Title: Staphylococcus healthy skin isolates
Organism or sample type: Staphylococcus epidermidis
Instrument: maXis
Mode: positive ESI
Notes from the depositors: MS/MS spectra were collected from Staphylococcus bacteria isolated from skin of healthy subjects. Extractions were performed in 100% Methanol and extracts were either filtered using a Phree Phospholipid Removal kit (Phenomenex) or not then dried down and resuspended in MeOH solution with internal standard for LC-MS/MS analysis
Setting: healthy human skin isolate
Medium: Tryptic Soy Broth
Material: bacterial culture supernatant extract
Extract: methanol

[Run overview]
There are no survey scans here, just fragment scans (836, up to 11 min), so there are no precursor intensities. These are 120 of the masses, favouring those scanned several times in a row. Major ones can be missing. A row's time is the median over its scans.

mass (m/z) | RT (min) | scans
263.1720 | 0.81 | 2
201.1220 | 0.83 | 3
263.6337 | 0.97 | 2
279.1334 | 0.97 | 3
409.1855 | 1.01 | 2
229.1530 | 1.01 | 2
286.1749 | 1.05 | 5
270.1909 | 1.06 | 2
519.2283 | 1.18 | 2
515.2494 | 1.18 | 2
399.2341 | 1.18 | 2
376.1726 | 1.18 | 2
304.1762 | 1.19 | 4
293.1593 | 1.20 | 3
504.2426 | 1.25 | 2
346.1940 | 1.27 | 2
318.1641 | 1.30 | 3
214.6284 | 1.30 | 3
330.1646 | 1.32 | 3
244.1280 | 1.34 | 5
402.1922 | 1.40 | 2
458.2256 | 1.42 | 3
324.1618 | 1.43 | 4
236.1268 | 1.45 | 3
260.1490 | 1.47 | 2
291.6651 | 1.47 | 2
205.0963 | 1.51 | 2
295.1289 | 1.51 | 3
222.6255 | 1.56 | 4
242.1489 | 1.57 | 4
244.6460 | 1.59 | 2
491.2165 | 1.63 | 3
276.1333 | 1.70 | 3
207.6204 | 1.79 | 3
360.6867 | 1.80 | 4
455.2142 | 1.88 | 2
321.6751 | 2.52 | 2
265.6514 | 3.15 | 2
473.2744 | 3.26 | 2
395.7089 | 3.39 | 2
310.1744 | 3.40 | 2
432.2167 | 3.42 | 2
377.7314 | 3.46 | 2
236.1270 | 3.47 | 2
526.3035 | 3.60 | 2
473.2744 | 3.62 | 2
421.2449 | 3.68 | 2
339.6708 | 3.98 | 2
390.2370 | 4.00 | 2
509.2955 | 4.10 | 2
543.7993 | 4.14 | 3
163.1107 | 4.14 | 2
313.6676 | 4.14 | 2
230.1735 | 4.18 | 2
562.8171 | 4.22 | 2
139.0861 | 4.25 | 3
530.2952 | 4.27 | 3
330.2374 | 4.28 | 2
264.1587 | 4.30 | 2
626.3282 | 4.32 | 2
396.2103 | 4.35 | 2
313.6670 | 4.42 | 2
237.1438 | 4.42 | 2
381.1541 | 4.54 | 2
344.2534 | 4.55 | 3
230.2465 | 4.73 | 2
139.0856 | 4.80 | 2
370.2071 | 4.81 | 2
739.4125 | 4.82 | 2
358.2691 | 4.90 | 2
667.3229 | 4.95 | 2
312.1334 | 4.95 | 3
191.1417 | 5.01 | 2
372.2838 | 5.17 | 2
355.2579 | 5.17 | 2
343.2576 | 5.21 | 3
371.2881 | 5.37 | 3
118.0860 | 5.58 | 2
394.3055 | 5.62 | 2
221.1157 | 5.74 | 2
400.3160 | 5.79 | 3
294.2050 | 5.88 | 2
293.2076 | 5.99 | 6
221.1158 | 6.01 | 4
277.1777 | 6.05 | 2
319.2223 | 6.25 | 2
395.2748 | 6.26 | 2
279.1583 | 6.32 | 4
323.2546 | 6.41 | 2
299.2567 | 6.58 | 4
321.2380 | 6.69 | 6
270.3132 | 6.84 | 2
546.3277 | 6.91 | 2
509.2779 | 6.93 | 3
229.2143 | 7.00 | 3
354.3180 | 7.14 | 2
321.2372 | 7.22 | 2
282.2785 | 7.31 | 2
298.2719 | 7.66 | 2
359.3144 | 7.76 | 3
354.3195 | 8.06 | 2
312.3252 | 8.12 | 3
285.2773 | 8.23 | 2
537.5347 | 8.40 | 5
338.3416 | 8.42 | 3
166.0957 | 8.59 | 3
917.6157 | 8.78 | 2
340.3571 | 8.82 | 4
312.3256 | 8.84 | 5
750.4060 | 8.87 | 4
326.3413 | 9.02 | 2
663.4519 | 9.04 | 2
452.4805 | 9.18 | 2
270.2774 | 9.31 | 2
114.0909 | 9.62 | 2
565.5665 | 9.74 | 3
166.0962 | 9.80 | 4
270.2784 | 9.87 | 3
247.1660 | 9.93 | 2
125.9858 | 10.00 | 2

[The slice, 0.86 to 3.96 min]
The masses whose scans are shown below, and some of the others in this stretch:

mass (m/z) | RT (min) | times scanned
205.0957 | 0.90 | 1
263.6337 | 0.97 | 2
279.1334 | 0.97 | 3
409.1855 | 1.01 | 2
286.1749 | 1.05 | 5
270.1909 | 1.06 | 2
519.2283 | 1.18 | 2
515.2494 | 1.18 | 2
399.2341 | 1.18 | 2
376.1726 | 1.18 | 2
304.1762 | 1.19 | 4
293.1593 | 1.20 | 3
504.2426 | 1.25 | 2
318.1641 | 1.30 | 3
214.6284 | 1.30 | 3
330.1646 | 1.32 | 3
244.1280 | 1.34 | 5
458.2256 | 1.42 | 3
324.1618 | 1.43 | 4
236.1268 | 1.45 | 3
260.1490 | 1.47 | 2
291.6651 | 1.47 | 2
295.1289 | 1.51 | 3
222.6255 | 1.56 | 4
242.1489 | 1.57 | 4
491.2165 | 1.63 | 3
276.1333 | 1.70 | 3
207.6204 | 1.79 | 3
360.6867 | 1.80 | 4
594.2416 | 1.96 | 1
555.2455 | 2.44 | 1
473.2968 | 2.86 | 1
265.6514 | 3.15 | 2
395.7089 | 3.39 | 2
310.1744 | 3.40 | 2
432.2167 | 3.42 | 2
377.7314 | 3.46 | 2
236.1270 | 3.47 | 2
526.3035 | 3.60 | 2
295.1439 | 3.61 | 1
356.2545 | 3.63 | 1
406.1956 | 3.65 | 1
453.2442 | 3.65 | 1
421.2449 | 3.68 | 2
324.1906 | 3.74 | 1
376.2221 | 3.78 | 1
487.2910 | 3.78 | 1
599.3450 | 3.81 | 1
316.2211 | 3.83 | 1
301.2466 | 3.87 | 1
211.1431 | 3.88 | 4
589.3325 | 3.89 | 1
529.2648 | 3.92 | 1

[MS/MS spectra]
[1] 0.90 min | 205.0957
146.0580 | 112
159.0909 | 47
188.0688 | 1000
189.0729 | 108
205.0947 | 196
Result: Composition C11H13N2O2+; not identified further. Estimated probability 1.00. Likely class: Indoles and derivatives.
Peak assignments: 205.0947 C11H13N2O2+ precursor; 188.0688 C11H10NO2+ (loss of NH3); 159.0909 C10H11N2+ (loss of CH2O2); 146.0580 C9H8NO+ (loss of C2H5NO)

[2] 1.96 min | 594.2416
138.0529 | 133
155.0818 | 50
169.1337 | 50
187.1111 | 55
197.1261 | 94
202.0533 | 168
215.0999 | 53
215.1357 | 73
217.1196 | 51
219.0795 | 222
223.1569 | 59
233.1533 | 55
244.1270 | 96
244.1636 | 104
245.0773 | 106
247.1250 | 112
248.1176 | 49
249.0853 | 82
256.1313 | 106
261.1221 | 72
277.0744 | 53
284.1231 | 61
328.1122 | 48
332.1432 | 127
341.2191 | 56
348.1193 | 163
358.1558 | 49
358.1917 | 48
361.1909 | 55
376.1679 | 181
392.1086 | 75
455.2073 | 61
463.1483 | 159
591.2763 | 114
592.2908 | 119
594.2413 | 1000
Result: Ion C23H40N5O11S+, likely [M+H]+ of C23H39N5O11S; structure open. A better scan would help confirm this. Estimated probability 0.86.
Peak assignments: 594.2413 C23H40N5O11S+ precursor; 455.2073 C18H35N2O9S+ (loss of C5H5N3O2); 244.1636 C11H22N3O3+; 233.1533 C15H21O2+; 187.1111 C13H15O+; 169.1337 C9H17N2O+; 155.0818 C7H11N2O2+

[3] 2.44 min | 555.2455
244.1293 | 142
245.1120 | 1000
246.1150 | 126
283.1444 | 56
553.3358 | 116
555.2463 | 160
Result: Ion C28H35N4O8+, likely [M+H]+ of C28H34N4O8; structure open. Estimated probability 0.98.
Chance of each structure for C28H34N4O8 [M+H]+: 20% NC(Cc1ccccc1)C(=O)NC(Cc1ccc(O)cc1)C(=O)N1CCCC1C(=O)NC(CCC(=O)O)C(=O)O (in silico); 3% NC(Cc1ccc(O)cc1)C(=O)NC(Cc1ccccc1)C(=O)N1CCCC1C(=O)NC(CCC(=O)O)C(=O)O (in silico); 77% other
Peak assignments: 555.2463 C28H35N4O8+ precursor; 245.1120 C10H17N2O5+; 244.1293 C10H18N3O4+

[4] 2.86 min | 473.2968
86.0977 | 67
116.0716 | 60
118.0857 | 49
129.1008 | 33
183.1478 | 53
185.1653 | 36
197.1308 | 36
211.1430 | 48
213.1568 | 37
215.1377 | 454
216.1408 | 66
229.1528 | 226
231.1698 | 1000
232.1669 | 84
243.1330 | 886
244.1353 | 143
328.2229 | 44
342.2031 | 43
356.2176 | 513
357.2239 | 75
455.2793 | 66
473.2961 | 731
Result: Ion C22H41N4O7+, likely [M+H]+ of C22H40N4O7; structure open. Estimated probability 0.97.
Peak assignments: 473.2961 C22H41N4O7+ precursor; 356.2176 C17H30N3O5+ (loss of C5H11NO2); 243.1330 C11H19N2O4+; 231.1698 C11H23N2O3+; 229.1528 C11H21N2O3+; 215.1377 C10H19N2O3+; 211.1430 C11H19N2O2+; 183.1478 C10H19N2O+; 118.0857 C5H12NO2+; 116.0716 C5H10NO2+; 86.0977 C5H12N+

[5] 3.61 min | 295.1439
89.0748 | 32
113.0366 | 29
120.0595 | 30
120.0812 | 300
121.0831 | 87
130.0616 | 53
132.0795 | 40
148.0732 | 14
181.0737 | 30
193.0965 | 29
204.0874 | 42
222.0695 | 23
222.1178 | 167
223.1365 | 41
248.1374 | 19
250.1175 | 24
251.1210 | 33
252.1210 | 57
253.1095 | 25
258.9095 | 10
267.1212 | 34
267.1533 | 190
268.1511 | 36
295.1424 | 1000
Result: Ion formula probably C18H19N2O2+. A better scan would help confirm this.

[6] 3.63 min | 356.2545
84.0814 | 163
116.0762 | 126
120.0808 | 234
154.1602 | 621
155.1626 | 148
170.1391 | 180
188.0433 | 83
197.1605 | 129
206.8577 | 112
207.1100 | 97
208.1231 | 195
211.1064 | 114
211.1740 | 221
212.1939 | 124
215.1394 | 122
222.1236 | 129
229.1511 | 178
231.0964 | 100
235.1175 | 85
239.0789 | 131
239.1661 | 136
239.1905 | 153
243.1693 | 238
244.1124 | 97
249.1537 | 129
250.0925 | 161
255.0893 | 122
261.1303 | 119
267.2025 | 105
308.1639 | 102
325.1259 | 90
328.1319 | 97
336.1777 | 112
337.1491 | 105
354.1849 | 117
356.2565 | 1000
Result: By mass alone: 154.1602 C10H20N+, 84.0814 C5H10N+. No formula scored well. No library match.

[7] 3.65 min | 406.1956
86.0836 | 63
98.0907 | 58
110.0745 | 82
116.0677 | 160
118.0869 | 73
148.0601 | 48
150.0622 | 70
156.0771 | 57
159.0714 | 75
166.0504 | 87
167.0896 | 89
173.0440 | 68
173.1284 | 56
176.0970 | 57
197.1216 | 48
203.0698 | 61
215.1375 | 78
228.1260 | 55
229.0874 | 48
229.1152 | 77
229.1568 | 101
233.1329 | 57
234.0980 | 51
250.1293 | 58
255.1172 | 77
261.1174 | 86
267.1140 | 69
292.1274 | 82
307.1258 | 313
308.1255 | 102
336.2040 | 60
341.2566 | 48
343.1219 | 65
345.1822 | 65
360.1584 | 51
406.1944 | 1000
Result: Ion C18H29N3NaO6+, likely [M+Na]+ of C18H29N3O6; structure open. Another ion of the same compound would help confirm this. Estimated probability 0.88.
Peak assignments: 267.1140 C16H15N2O2+; 255.1172 C11H20NaO5+ (loss of C7H9N3O); 250.1293 C10H20NO6+ (loss of C8H9N2Na); 234.0980 C9H16NO6+ (loss of C9H13N2Na); 173.0440 C7H9O5+; 166.0504 C8H8NO3+; 150.0622 C5H9N3NaO+; 148.0601 C5H10NO4+; 118.0869 C5H12NO2+

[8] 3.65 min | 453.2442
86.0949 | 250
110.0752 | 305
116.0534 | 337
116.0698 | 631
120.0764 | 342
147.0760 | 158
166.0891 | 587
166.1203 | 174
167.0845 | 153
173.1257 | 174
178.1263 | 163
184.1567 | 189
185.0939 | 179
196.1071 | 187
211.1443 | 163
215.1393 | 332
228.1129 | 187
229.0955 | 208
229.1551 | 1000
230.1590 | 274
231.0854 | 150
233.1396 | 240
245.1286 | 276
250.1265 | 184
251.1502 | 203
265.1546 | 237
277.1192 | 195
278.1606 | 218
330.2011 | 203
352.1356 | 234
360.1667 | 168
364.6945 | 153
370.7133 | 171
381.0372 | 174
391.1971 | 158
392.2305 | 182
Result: By mass alone: 116.0698 C5H10NO2+, 86.0949 C5H12N+. No formula scored well. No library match.

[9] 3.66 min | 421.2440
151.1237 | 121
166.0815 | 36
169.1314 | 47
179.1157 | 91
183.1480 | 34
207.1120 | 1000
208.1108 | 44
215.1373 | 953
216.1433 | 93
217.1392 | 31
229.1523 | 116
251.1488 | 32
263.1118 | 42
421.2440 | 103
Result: Ion C21H33N4O5+, likely [M+H]+ of C21H32N4O5; structure open. Estimated probability 0.80. Likely class: Carboxylic acids and derivatives.
Peak assignments: 421.2440 C21H33N4O5+ precursor; 263.1118 C12H15N4O3+ (loss of C9H18O2); 229.1523 C11H21N2O3+ (loss of C10H12N2O2); 215.1373 C10H19N2O3+; 208.1108 C15H14N+; 207.1120 C11H15N2O2+; 169.1314 C9H17N2O+; 151.1237 C9H15N2+

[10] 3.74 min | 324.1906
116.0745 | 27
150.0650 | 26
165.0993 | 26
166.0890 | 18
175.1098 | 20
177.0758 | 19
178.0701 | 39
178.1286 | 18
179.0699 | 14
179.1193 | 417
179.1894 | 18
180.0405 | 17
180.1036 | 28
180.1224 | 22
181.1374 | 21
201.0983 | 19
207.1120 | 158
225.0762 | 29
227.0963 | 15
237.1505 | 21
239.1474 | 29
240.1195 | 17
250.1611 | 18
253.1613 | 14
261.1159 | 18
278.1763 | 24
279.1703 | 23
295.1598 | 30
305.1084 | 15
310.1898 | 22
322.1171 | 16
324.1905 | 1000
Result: Ion formula probably C16H26N3O4+. A better scan would help confirm this. Estimated probability 0.72.
Peak assignments: 324.1905 C16H26N3O4+ precursor; 279.1703 C15H23N2O3+ (loss of CH3NO); 237.1505 C14H21O3+ (loss of C2H5N3O); 207.1120 C11H15N2O2+ (loss of C5H11NO2); 180.1036 C10H14NO2+ (loss of C6H12N2O2); 180.0405 C7H6N3O3+ (loss of C9H20O); 179.1193 C10H15N2O+ (loss of C6H11NO3); 150.0650 C7H8N3O+ (loss of C9H18O3)

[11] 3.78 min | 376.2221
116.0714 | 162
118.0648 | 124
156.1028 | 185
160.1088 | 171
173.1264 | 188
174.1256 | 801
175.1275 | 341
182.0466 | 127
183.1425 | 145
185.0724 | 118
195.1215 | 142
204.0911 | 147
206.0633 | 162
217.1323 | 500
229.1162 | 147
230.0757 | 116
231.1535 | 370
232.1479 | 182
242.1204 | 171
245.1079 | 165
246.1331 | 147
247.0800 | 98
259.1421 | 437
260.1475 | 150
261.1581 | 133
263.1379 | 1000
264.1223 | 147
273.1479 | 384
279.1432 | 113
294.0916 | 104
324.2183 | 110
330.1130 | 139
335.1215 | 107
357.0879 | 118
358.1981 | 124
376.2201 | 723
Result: Ion formula probably C20H30N3O4+. Estimated probability 0.86. Likely class: Carboxylic acids and derivatives. A better scan would help confirm this.
Peak assignments: 376.2201 C20H30N3O4+ precursor; 273.1479 C17H21O3+ (loss of C3H9N3O); 264.1223 C14H18NO4+ (loss of C6H12N2); 263.1379 C14H19N2O3+ (loss of C6H11NO); 261.1581 C15H21N2O2+ (loss of C5H9NO2); 259.1421 C15H19N2O2+ (loss of C5H11NO2); 245.1079 C17H13N2+; 229.1162 C10H17N2O4+ (loss of C10H13N); 217.1323 C13H17N2O+ (loss of C7H13NO3); 185.0724 C11H9N2O+ (loss of C9H21NO3); 173.1264 C8H17N2O2+; 160.1088 C6H14N3O2+; 156.1028 C8H14NO2+; 118.0648 C8H8N+; 116.0714 C5H10NO2+

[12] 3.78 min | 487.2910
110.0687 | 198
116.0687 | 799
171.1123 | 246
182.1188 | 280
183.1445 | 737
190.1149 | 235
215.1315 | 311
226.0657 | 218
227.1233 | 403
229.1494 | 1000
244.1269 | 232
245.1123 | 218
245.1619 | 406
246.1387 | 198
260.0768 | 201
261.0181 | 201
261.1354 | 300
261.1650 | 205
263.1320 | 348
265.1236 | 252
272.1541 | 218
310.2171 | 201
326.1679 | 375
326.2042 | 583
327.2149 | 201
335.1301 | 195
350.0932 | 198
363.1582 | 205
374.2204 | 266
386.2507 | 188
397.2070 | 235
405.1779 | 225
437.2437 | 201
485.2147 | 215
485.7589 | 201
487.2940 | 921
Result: Ion C26H39N4O5+, likely [M+H]+ of C26H38N4O5; structure open. A better scan would help confirm this. Estimated probability 0.72.
Peak assignments: 487.2940 C26H39N4O5+ precursor; 397.2070 C23H29N2O4+ (loss of C3H10N2O); 374.2204 C24H28N3O+; 326.2042 C16H28N3O4+ (loss of C10H11NO); 326.1679 C15H24N3O5+ (loss of C11H15N); 310.2171 C21H28NO+ (loss of C5H11N3O4); 265.1236 C18H17O2+; 263.1320 C9H19N4O5+; 261.1650 C20H21+; 245.1123 C10H17N2O5+; 244.1269 C10H18N3O4+; 182.1188 C10H16NO2+; 171.1123 C8H15N2O2+

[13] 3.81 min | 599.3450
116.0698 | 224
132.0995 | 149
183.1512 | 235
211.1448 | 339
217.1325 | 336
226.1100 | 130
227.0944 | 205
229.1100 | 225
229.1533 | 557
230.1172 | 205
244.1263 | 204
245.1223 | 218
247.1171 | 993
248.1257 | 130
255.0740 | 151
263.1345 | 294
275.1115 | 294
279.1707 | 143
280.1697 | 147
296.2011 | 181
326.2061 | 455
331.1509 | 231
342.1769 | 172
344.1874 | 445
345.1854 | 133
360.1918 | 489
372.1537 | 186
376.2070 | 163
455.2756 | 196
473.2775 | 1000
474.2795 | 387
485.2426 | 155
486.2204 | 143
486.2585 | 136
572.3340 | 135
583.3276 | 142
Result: Mass differences fit HCN to 572.3340. By mass alone: 116.0698 C5H10NO2+. No formula scored well. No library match.

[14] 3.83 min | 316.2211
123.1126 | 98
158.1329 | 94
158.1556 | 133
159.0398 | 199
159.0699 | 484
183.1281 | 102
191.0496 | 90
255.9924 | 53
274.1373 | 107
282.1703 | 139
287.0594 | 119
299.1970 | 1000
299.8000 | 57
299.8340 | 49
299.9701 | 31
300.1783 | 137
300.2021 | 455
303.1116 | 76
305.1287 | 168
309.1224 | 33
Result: Mass differences fit NH3 to 299.1970. By mass alone: 158.1556 C9H20NO+. No formula scored well. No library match.

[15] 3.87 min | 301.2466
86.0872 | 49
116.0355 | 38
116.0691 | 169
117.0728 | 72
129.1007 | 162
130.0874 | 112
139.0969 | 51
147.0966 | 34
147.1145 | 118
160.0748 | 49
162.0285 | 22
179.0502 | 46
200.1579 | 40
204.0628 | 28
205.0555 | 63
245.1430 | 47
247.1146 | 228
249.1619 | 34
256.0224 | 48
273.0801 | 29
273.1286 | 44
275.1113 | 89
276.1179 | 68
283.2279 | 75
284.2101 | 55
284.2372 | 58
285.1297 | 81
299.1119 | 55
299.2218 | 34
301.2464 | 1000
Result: Ion formula probably C16H33N2O3+. A better scan would help confirm this.

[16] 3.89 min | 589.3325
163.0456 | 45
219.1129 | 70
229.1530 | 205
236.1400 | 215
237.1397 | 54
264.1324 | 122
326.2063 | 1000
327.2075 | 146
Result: Ion C29H45N6O7+, likely [M+H]+ of C29H44N6O7; structure open. Estimated probability 0.86.
Peak assignments: 237.1397 C16H17N2+; 236.1400 C12H18N3O2+; 229.1530 C11H21N2O3+; 219.1129 C12H15N2O2+

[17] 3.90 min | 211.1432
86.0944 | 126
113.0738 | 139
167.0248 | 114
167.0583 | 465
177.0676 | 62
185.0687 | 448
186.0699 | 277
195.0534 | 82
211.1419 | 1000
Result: Ion formula probably C11H19N2O2+. A better scan would help confirm this. Much of the strong signal is not assigned to this ion.

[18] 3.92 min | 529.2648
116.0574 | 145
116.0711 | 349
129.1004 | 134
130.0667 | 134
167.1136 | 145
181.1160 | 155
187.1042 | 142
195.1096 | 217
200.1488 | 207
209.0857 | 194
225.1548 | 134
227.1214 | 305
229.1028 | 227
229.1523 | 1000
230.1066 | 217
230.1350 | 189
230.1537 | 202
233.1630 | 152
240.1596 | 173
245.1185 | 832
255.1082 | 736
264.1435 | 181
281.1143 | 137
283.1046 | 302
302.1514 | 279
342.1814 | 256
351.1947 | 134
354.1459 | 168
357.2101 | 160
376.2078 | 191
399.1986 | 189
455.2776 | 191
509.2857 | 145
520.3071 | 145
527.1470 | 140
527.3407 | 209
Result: Ion formula probably C27H37N4O7+. Another ion of the same compound would help confirm this. Estimated probability 0.64.
Peak assignments: 357.2101 C16H29N4O5+ (loss of C11H8O2); 264.1435 C11H22NO6+; 255.1082 C10H15N4O4+; 245.1185 C15H17O3+; 240.1596 C13H22NO3+; 229.1523 C11H21N2O3+; 227.1214 C7H19N2O6+; 225.1548 C7H21N4O4+; 209.0857 C5H13N4O5+; 195.1096 C5H15N4O4+; 181.1160 C6H17N2O4+; 167.1136 C4H15N4O3+; 130.0667 C9H8N+; 129.1004 C6H13N2O+; 116.0711 C5H10NO2+

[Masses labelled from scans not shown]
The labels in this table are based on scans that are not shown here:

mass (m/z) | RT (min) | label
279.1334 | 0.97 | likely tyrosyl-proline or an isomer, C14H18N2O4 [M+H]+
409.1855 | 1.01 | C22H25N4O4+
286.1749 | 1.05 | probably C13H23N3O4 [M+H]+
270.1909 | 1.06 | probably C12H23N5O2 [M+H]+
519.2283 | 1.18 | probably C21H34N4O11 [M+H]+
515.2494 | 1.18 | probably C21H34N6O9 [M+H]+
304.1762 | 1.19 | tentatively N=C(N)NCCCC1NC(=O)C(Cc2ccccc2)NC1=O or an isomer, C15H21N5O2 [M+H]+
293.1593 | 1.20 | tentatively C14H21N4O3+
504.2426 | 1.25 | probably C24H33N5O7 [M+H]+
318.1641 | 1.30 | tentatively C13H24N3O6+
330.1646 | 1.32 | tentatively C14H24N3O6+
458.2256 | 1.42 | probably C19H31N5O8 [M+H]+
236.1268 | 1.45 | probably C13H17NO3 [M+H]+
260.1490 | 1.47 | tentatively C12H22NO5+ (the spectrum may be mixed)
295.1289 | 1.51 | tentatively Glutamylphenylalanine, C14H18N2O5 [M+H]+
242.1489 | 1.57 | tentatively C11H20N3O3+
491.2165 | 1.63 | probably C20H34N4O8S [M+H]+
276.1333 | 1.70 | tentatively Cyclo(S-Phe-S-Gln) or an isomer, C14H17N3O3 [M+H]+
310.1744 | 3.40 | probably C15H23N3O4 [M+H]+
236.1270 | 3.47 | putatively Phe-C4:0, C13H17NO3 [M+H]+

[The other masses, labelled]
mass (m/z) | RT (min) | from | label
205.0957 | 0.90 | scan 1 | C11H13N2O2+
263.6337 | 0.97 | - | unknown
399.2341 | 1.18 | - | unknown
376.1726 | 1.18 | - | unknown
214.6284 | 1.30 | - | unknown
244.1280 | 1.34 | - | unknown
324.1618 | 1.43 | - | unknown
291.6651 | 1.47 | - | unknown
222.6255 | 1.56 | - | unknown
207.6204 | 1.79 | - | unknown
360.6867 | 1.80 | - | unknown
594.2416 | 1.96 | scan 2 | probably C23H39N5O11S [M+H]+
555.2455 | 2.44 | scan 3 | probably C28H34N4O8 [M+H]+
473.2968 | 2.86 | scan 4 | probably C22H40N4O7 [M+H]+
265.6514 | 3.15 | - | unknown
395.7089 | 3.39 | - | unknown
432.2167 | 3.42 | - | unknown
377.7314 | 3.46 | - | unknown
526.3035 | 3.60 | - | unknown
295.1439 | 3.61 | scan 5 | tentatively C18H19N2O2+
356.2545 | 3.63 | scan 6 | unknown
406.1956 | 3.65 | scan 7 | probably C18H29N3O6 [M+Na]+
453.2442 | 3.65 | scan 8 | unknown
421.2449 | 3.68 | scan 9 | probably C21H32N4O5 [M+H]+
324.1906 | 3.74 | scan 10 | tentatively C16H26N3O4+
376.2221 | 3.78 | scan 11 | tentatively C20H30N3O4+
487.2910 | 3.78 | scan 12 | probably C26H38N4O5 [M+H]+
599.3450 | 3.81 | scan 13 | unknown
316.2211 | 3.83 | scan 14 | unknown
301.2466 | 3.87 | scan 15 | tentatively C16H33N2O3+
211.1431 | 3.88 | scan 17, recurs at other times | tentatively C11H19N2O2+ (the spectrum may be mixed) (perhaps background, or a peak's tail)
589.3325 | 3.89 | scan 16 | probably C29H44N6O7 [M+H]+
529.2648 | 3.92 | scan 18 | tentatively C27H37N4O7+